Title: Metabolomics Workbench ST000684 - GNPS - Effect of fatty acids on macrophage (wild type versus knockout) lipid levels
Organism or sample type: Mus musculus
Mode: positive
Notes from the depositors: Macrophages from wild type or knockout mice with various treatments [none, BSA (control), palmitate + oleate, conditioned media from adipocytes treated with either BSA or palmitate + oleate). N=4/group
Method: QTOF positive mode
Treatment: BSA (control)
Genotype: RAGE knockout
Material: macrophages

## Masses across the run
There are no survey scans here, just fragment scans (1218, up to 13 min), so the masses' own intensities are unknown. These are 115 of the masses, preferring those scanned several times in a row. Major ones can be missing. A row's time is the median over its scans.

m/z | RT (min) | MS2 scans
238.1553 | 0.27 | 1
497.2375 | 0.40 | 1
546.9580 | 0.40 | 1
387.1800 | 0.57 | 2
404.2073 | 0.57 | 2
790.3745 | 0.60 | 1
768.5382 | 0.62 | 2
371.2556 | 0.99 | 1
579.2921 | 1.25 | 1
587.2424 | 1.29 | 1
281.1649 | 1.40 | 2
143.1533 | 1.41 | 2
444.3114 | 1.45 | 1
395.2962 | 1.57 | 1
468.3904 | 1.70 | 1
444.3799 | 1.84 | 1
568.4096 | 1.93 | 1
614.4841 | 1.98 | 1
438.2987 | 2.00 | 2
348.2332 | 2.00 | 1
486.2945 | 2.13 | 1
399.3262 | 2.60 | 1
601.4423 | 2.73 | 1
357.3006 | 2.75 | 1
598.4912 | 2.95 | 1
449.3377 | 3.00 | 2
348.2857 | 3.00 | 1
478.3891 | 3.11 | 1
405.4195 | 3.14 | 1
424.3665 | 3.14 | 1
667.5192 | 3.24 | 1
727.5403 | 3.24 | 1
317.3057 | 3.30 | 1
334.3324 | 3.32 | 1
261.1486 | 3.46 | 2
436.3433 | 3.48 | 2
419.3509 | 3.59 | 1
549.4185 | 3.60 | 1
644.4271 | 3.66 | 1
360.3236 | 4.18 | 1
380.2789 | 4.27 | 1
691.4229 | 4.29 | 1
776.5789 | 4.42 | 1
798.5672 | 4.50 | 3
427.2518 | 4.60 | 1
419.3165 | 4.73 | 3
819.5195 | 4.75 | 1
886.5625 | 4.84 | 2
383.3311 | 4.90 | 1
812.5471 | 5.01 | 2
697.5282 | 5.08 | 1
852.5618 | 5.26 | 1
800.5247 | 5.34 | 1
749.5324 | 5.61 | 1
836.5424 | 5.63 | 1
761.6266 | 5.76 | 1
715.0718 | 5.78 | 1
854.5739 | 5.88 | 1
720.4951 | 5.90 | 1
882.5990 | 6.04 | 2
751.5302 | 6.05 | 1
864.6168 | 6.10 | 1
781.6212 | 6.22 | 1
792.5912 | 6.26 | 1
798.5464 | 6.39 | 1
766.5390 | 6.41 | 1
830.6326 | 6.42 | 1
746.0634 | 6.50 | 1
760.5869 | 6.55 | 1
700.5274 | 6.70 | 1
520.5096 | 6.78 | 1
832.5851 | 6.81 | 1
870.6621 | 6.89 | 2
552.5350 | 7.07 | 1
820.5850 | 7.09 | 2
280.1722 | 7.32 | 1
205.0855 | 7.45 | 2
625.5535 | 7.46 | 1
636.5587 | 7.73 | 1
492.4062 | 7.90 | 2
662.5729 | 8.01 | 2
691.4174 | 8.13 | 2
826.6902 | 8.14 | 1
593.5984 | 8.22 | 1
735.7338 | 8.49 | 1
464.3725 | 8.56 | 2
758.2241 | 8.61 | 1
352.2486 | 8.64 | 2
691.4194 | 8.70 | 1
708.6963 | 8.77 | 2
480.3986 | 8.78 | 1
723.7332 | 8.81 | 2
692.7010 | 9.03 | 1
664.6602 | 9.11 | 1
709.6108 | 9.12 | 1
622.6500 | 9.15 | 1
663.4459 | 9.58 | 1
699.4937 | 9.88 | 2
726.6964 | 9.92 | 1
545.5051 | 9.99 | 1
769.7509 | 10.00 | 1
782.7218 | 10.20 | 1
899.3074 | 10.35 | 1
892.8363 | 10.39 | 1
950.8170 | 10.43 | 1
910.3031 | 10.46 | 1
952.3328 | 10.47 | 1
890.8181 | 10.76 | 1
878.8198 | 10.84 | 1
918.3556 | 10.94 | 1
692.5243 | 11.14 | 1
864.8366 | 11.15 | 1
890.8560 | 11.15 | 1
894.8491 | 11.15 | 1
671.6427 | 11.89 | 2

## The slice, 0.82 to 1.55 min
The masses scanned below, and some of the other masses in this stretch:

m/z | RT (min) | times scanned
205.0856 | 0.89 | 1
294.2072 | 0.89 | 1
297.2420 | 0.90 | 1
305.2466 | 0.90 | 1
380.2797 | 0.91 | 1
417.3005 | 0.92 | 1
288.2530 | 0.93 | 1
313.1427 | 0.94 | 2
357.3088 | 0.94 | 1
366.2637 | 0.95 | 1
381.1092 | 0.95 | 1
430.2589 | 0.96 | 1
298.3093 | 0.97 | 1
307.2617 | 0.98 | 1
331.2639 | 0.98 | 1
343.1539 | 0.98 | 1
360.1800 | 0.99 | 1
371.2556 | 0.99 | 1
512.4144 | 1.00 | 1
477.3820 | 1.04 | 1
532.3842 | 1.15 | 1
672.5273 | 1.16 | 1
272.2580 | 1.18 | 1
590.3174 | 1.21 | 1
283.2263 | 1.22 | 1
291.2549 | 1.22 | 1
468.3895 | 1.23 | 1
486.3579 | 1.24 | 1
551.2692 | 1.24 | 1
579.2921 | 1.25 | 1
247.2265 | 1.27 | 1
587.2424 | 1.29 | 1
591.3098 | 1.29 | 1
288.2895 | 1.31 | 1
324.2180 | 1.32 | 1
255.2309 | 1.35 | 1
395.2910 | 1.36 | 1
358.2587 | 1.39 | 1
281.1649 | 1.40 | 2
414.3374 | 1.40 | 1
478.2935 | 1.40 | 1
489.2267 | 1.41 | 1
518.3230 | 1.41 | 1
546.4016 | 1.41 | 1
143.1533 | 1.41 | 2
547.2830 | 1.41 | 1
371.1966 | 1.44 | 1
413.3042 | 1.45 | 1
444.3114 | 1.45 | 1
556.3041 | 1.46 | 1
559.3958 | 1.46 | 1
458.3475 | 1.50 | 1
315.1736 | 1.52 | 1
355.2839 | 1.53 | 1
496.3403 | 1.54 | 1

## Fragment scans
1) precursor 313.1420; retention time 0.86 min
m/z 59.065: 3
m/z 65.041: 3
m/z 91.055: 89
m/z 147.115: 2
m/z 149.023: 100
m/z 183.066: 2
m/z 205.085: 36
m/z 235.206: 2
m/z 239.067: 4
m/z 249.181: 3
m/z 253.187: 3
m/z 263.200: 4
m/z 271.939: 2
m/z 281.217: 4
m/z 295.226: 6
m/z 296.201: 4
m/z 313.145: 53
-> [M+H]+ of C19H20O4; probably Benzyl butyl phthalate, CCCCOC(=O)c1ccccc1C(=O)OCc1ccccc1 or a near isomer.
Structure candidates for C19H20O4 [M+H]+, most likely first:
  0.44 Benzyl butyl phthalate, CCCCOC(=O)c1ccccc1C(=O)OCc1ccccc1
  0.56 other
Fragment ions:
  313.145: C19H21O4+ (precursor)
  205.085: C12H13O3+
  149.023: C8H5O3+
  91.055: C7H7+

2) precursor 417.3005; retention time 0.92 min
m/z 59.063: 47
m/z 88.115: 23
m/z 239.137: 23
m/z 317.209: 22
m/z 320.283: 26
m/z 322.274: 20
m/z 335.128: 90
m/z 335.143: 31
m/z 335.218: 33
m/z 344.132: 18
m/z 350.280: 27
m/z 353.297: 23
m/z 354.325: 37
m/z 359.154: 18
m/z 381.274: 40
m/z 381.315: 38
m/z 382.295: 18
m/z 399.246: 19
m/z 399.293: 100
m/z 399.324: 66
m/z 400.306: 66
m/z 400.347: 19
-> No confident match or formula.

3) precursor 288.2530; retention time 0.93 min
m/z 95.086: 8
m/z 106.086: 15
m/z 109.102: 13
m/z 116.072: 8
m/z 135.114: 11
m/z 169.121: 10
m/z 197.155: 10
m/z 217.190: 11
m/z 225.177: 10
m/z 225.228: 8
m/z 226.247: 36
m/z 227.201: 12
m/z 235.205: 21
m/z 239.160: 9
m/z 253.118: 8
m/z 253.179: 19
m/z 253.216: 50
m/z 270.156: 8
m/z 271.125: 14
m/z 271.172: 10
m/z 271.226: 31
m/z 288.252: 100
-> Composition C16H34NO3+; not identified further.

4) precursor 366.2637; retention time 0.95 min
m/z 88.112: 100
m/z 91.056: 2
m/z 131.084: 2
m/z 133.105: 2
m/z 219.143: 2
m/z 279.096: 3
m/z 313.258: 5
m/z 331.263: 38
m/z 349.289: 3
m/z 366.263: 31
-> Tentative composition C21H36NO4+. This scan alone may not settle the call.
Fragment ions:
  366.263: C21H36NO4+ (precursor)
  88.112: C5H14N+

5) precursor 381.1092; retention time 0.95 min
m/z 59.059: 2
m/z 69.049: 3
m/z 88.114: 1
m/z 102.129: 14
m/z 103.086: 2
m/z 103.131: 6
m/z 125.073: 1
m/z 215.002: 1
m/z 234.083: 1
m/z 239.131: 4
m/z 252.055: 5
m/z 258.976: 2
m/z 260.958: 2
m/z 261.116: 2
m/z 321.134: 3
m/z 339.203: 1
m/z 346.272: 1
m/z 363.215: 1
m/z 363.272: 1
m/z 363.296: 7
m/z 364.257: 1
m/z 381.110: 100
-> Tentative composition C20H22KO5+. Another ion of the same compound would help confirm this.

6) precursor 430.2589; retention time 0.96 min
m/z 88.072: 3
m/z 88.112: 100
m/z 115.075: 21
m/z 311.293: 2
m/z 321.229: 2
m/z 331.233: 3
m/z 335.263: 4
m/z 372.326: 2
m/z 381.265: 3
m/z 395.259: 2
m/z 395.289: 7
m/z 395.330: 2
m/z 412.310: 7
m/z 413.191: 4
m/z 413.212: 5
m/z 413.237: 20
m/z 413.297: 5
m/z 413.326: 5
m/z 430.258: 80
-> Tentative formulas, best first: C25H36NO5+ 0.27. By mass alone: 88.112 C5H14N+.

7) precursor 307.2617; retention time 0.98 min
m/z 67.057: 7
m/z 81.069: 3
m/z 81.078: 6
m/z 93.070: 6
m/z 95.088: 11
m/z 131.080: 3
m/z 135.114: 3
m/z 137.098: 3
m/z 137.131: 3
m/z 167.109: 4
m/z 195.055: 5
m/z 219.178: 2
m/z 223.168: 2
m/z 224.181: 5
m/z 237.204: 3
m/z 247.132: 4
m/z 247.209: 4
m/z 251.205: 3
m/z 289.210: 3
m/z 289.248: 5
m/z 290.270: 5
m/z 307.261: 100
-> By mass alone: 93.070 C7H9+.

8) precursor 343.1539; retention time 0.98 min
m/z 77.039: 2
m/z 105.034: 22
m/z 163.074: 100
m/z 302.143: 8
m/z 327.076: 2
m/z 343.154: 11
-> [M+H]+ of C20H22O5; best candidate, uncertain: Di(propylene glycol) dibenzoate, CC(COCC(C)OC(=O)c1ccccc1)OC(=O)c1ccccc1. Likely class: Benzene and substituted derivatives.
Structure candidates for C20H22O5 [M+H]+, most likely first:
  0.69 Di(propylene glycol) dibenzoate, CC(COCC(C)OC(=O)c1ccccc1)OC(=O)c1ccccc1
  0.09 2-(2-benzoyloxypropoxy)propyl benzoate, CC(COC(=O)c1ccccc1)OCC(C)OC(=O)c1ccccc1
  0.08 3-(3-benzoyloxypropoxy)propyl benzoate, O=C(OCCCOCCCOC(=O)c1ccccc1)c1ccccc1
  0.08 2-(1-benzoyloxypropan-2-yloxy)propyl benzoate, CC(COC(=O)c1ccccc1)OC(C)COC(=O)c1ccccc1
  0.06 other
Fragment ions:
  343.154: C20H23O5+ (precursor)
  163.074: C10H11O2+
  105.034: C7H5O+

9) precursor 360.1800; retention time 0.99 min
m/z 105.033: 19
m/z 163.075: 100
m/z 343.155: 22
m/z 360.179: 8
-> Elutes with scan 8, and together they fit one molecule, C20H22O5, as [M+H]+ there and [M+NH4]+ here. Tentatively Di(propylene glycol) dibenzoate, CC(COCC(C)OC(=O)c1ccccc1)OC(=O)c1ccccc1 or a related isomer (C20H22O5, [M+NH4]+).
Structure candidates for C20H22O5 [M+NH4]+, most likely first:
  0.35 Di(propylene glycol) dibenzoate, CC(COCC(C)OC(=O)c1ccccc1)OC(=O)c1ccccc1
  0.08 3-(3-benzoyloxypropoxy)propyl benzoate, O=C(OCCCOCCCOC(=O)c1ccccc1)c1ccccc1
  0.04 2-(2-benzoyloxypropoxy)propyl benzoate, CC(COC(=O)c1ccccc1)OCC(C)OC(=O)c1ccccc1
  0.03 2-(1-benzoyloxypropan-2-yloxy)propyl benzoate, CC(COC(=O)c1ccccc1)OC(C)COC(=O)c1ccccc1
  0.50 other
Fragment ions:
  360.179: C20H26NO5+ (precursor)
  343.155: C20H23O5+ (NH3 lost)
  163.075: C10H11O2+
  105.033: C7H5O+

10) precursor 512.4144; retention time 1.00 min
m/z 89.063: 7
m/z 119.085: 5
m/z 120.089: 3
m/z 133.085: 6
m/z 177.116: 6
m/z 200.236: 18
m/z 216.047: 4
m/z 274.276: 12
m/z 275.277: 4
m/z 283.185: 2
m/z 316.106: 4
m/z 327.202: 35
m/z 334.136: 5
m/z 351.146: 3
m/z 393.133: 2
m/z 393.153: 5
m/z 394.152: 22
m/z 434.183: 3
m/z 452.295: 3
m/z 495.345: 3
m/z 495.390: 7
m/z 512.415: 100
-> Tentative composition C26H58NO8+.

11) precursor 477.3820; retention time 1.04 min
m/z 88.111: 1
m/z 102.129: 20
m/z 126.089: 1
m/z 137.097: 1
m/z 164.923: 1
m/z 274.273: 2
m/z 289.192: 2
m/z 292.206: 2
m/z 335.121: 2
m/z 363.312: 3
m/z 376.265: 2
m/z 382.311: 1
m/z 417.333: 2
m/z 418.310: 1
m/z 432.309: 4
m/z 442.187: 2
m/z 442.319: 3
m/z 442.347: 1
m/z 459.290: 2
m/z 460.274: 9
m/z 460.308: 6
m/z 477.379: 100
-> By mass alone: 137.097 C9H13O+, 88.111 C5H14N+.

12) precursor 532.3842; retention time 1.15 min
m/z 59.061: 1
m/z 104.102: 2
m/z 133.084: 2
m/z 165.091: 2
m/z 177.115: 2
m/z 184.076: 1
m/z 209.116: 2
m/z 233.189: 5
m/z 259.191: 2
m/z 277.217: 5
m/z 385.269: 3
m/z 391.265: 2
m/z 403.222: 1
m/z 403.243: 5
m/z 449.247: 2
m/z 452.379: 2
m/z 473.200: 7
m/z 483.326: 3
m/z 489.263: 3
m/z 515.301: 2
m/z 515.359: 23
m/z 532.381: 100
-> Losses from the precursor: NH3 to 515.359. By mass alone: 59.061 C2H7N2+.

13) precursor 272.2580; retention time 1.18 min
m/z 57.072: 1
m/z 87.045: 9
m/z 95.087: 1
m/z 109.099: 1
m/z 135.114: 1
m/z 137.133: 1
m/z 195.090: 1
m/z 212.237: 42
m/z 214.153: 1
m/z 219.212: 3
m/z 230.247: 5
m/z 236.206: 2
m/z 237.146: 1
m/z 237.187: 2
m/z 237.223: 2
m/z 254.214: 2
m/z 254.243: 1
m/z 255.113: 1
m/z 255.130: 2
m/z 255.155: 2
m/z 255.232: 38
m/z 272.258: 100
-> Ion C16H34NO2+, likely [M+H]+ of C16H33NO2; structure open.
Structure candidates for C16H33NO2 [M+H]+, most likely first:
  0.13 CCCCCCCCCCCCNCCOC(C)=O (in silico)
  0.87 other
Fragment ions:
  272.258: C16H34NO2+ (precursor)
  255.232: C16H31O2+ (NH3 lost)
  237.223: C16H29O+ (H2O + NH3 lost)
  230.247: C14H32NO+ (C2H2O lost)
  212.237: C14H30N+ (C2H4O2 lost)
  87.045: C4H7O2+

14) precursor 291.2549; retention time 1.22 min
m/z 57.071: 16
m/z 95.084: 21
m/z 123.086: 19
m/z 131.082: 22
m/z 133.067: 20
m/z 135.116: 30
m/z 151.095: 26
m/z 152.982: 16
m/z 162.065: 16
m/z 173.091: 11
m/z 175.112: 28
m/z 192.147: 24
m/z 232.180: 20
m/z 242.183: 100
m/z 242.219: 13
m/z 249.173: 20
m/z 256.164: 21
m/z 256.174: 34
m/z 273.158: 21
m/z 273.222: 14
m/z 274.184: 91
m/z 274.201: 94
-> Tentative composition C16H35O4+. The call may need more than this one scan.

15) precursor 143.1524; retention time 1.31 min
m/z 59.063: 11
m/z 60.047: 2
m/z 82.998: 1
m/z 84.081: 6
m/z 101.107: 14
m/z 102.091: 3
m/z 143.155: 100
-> By mass alone: 101.107 C5H13N2+.

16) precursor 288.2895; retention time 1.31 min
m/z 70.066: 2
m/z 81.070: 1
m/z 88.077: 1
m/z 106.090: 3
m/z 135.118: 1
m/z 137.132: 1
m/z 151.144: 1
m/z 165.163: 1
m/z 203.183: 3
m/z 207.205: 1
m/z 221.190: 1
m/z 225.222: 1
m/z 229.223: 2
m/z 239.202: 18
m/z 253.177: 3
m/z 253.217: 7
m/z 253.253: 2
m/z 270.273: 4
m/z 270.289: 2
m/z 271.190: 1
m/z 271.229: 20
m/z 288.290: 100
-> Tentative composition C17H38NO2+. The call may need more than this one scan.

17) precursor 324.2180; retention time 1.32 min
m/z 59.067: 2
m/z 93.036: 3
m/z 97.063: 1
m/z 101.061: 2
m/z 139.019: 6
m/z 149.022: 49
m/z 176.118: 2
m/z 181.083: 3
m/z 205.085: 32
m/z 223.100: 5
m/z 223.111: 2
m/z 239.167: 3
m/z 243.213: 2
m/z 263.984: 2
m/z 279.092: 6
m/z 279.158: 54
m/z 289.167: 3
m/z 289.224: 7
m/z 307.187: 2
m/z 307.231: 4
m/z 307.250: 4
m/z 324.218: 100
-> Tentative composition C18H30NO4+. The call may need more than this one scan.
Fragment ions:
  324.218: C18H30NO4+ (precursor)
  279.158: C16H23O4+ (C2H7N lost)
  149.022: C8H5O3+

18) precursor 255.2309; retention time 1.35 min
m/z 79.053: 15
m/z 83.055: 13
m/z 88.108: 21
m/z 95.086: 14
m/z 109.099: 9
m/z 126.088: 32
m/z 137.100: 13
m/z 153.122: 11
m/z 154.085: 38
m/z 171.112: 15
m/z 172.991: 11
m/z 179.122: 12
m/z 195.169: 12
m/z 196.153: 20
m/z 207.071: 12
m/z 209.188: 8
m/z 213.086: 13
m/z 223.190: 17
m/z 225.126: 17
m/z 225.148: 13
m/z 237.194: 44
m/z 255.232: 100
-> Tentative composition C16H31O2+. This scan alone may not settle the call.

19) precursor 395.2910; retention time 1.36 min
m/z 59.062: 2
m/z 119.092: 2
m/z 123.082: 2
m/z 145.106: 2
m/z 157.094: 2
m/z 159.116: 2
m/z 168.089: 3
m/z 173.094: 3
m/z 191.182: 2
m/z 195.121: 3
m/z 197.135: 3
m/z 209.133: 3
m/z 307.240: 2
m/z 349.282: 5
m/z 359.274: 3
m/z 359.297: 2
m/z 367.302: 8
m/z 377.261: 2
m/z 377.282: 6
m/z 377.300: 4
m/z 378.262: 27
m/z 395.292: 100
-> Composition C22H39N2O4+; not identified further.
Fragment ions:
  395.292: C22H39N2O4+ (precursor)
  378.262: C22H36NO4+ (NH3 lost)
  377.282: C22H37N2O3+ (H2O lost)
  307.240: C18H31N2O2+ (C4H8O2 lost)
  209.133: C16H17+
  168.089: C8H12N2O2+•
  159.116: C12H15+
  123.082: C8H11O+

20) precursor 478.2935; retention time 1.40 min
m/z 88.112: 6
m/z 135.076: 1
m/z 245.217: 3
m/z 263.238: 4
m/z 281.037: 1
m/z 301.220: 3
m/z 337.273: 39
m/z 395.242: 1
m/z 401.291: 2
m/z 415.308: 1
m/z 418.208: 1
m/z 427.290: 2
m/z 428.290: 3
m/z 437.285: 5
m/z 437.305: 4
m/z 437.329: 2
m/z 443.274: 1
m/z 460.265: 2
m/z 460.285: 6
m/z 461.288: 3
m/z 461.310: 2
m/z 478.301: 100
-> Fragments are those of a lysophosphatidylethanolamine. Mass fits LPE 18:2, C23H44NO7P, as [M+H]+.
Fragment ions:
  460.285: C23H43NO6P+ (H2O lost)
  337.273: C21H37O3+
  263.238: C18H31O+
  88.112: C5H14N+

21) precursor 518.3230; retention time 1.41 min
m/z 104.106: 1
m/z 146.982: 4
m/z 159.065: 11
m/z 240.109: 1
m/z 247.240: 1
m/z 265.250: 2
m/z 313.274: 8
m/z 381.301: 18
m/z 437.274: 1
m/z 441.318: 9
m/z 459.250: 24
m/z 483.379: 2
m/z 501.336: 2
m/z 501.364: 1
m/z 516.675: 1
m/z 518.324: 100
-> Probably LPC 16:0, C24H50NO7P, as [M+Na]+.
Fragment ions:
  518.324: C24H50NNaO7P+ (precursor)
  459.250: C21H41NaO7P+ (C3H9N lost)
  381.301: C23H41O4+
  313.274: C19H37O3+
  265.250: C16H34NaO+
  159.065: C7H11O4+
  146.982: C2H5NaO4P+

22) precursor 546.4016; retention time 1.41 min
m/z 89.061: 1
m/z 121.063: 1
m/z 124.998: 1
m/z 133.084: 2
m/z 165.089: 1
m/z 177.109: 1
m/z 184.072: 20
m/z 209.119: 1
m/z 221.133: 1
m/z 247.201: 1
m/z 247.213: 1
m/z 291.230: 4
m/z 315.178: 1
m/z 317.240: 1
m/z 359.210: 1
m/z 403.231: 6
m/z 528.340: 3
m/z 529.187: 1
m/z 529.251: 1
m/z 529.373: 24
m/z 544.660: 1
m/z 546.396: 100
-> Losses from the precursor: NH3 to 529.373. By mass alone: 89.061 C4H9O2+.

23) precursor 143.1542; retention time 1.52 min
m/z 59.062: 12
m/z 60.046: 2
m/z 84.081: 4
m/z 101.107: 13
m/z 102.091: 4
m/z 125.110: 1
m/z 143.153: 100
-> Ion C8H19N2+, likely [M+H]+ of C8H18N2; structure open. Likely class: Organonitrogen compounds.
Structure candidates for C8H18N2 [M+H]+, most likely first:
  0.06 N,N'-di(propan-2-yl)ethene-1,2-diamine, CC(C)NC=CNC(C)C
  0.06 N,N'-di(propan-2-yl)ethanimidamide, CC(=NC(C)C)NC(C)C
  0.88 other
Fragment ions:
  143.153: C8H19N2+ (precursor)
  101.107: C5H13N2+ (C3H6 lost)
  84.081: C5H10N+ (C3H9N lost)

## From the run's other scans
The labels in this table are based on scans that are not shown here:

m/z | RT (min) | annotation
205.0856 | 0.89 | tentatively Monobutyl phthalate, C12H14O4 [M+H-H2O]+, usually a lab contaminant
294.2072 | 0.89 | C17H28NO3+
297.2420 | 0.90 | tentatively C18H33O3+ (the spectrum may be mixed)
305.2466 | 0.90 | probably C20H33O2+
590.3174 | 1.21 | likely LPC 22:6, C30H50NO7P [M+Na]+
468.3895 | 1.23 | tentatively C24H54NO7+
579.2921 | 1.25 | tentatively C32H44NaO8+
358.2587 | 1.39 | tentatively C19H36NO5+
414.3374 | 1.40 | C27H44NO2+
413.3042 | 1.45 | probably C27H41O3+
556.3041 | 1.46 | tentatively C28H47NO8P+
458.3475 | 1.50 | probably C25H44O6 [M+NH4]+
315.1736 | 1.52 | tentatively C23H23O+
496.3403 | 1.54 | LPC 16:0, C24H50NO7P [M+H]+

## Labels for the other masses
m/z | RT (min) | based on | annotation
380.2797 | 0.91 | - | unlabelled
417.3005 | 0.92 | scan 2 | unlabelled
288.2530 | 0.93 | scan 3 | probably C16H34NO3+
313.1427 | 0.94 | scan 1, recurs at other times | likely Benzyl butyl phthalate or an isomer, C19H20O4 [M+H]+, usually a lab contaminant (perhaps background, or a peak's tail)
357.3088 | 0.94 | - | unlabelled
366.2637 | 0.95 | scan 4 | tentatively C21H36NO4+
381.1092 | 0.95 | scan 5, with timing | probably [M+K]+ of the molecule that gives 343.1539 (tentatively Di(propylene glycol) dibenzoate), usually a lab contaminant
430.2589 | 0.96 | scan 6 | unlabelled
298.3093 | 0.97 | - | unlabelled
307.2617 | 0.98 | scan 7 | unlabelled
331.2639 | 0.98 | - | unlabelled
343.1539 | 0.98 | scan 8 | tentatively Di(propylene glycol) dibenzoate, C20H22O5 [M+H]+, usually a lab contaminant
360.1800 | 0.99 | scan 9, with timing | probably [M+NH4]+ of the molecule that gives 343.1539 (tentatively Di(propylene glycol) dibenzoate), usually a lab contaminant
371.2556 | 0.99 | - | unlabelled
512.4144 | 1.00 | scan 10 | tentatively C26H58NO8+
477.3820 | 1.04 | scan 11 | unlabelled
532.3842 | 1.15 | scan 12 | unlabelled
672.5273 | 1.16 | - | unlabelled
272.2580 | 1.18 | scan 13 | probably C16H33NO2 [M+H]+
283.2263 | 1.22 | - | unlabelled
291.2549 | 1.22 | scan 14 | tentatively C16H35O4+
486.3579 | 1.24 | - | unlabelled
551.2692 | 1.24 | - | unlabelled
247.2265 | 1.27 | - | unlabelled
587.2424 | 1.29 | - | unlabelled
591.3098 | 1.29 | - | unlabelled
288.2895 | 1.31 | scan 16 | tentatively C17H38NO2+
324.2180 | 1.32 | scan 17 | tentatively C18H30NO4+
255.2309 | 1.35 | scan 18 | tentatively C16H31O2+
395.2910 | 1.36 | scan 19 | C22H39N2O4+
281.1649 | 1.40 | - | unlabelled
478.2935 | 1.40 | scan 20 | LPE 18:2, C23H44NO7P [M+H]+
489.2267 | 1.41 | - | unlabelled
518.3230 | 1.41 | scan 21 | likely LPC 16:0, C24H50NO7P [M+Na]+
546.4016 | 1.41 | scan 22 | unlabelled
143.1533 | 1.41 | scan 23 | probably C8H18N2 [M+H]+
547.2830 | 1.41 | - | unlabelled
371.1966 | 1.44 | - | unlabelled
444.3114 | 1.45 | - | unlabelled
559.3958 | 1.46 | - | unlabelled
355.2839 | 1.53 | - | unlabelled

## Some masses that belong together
- At 0.98 min, 3 masses probably come from one molecule, tentatively Di(propylene glycol) dibenzoate (C20H22O5), usually a lab contaminant: 343.1539 [M+H]+, 360.1800 [M+NH4]+ and 381.1092 [M+K]+.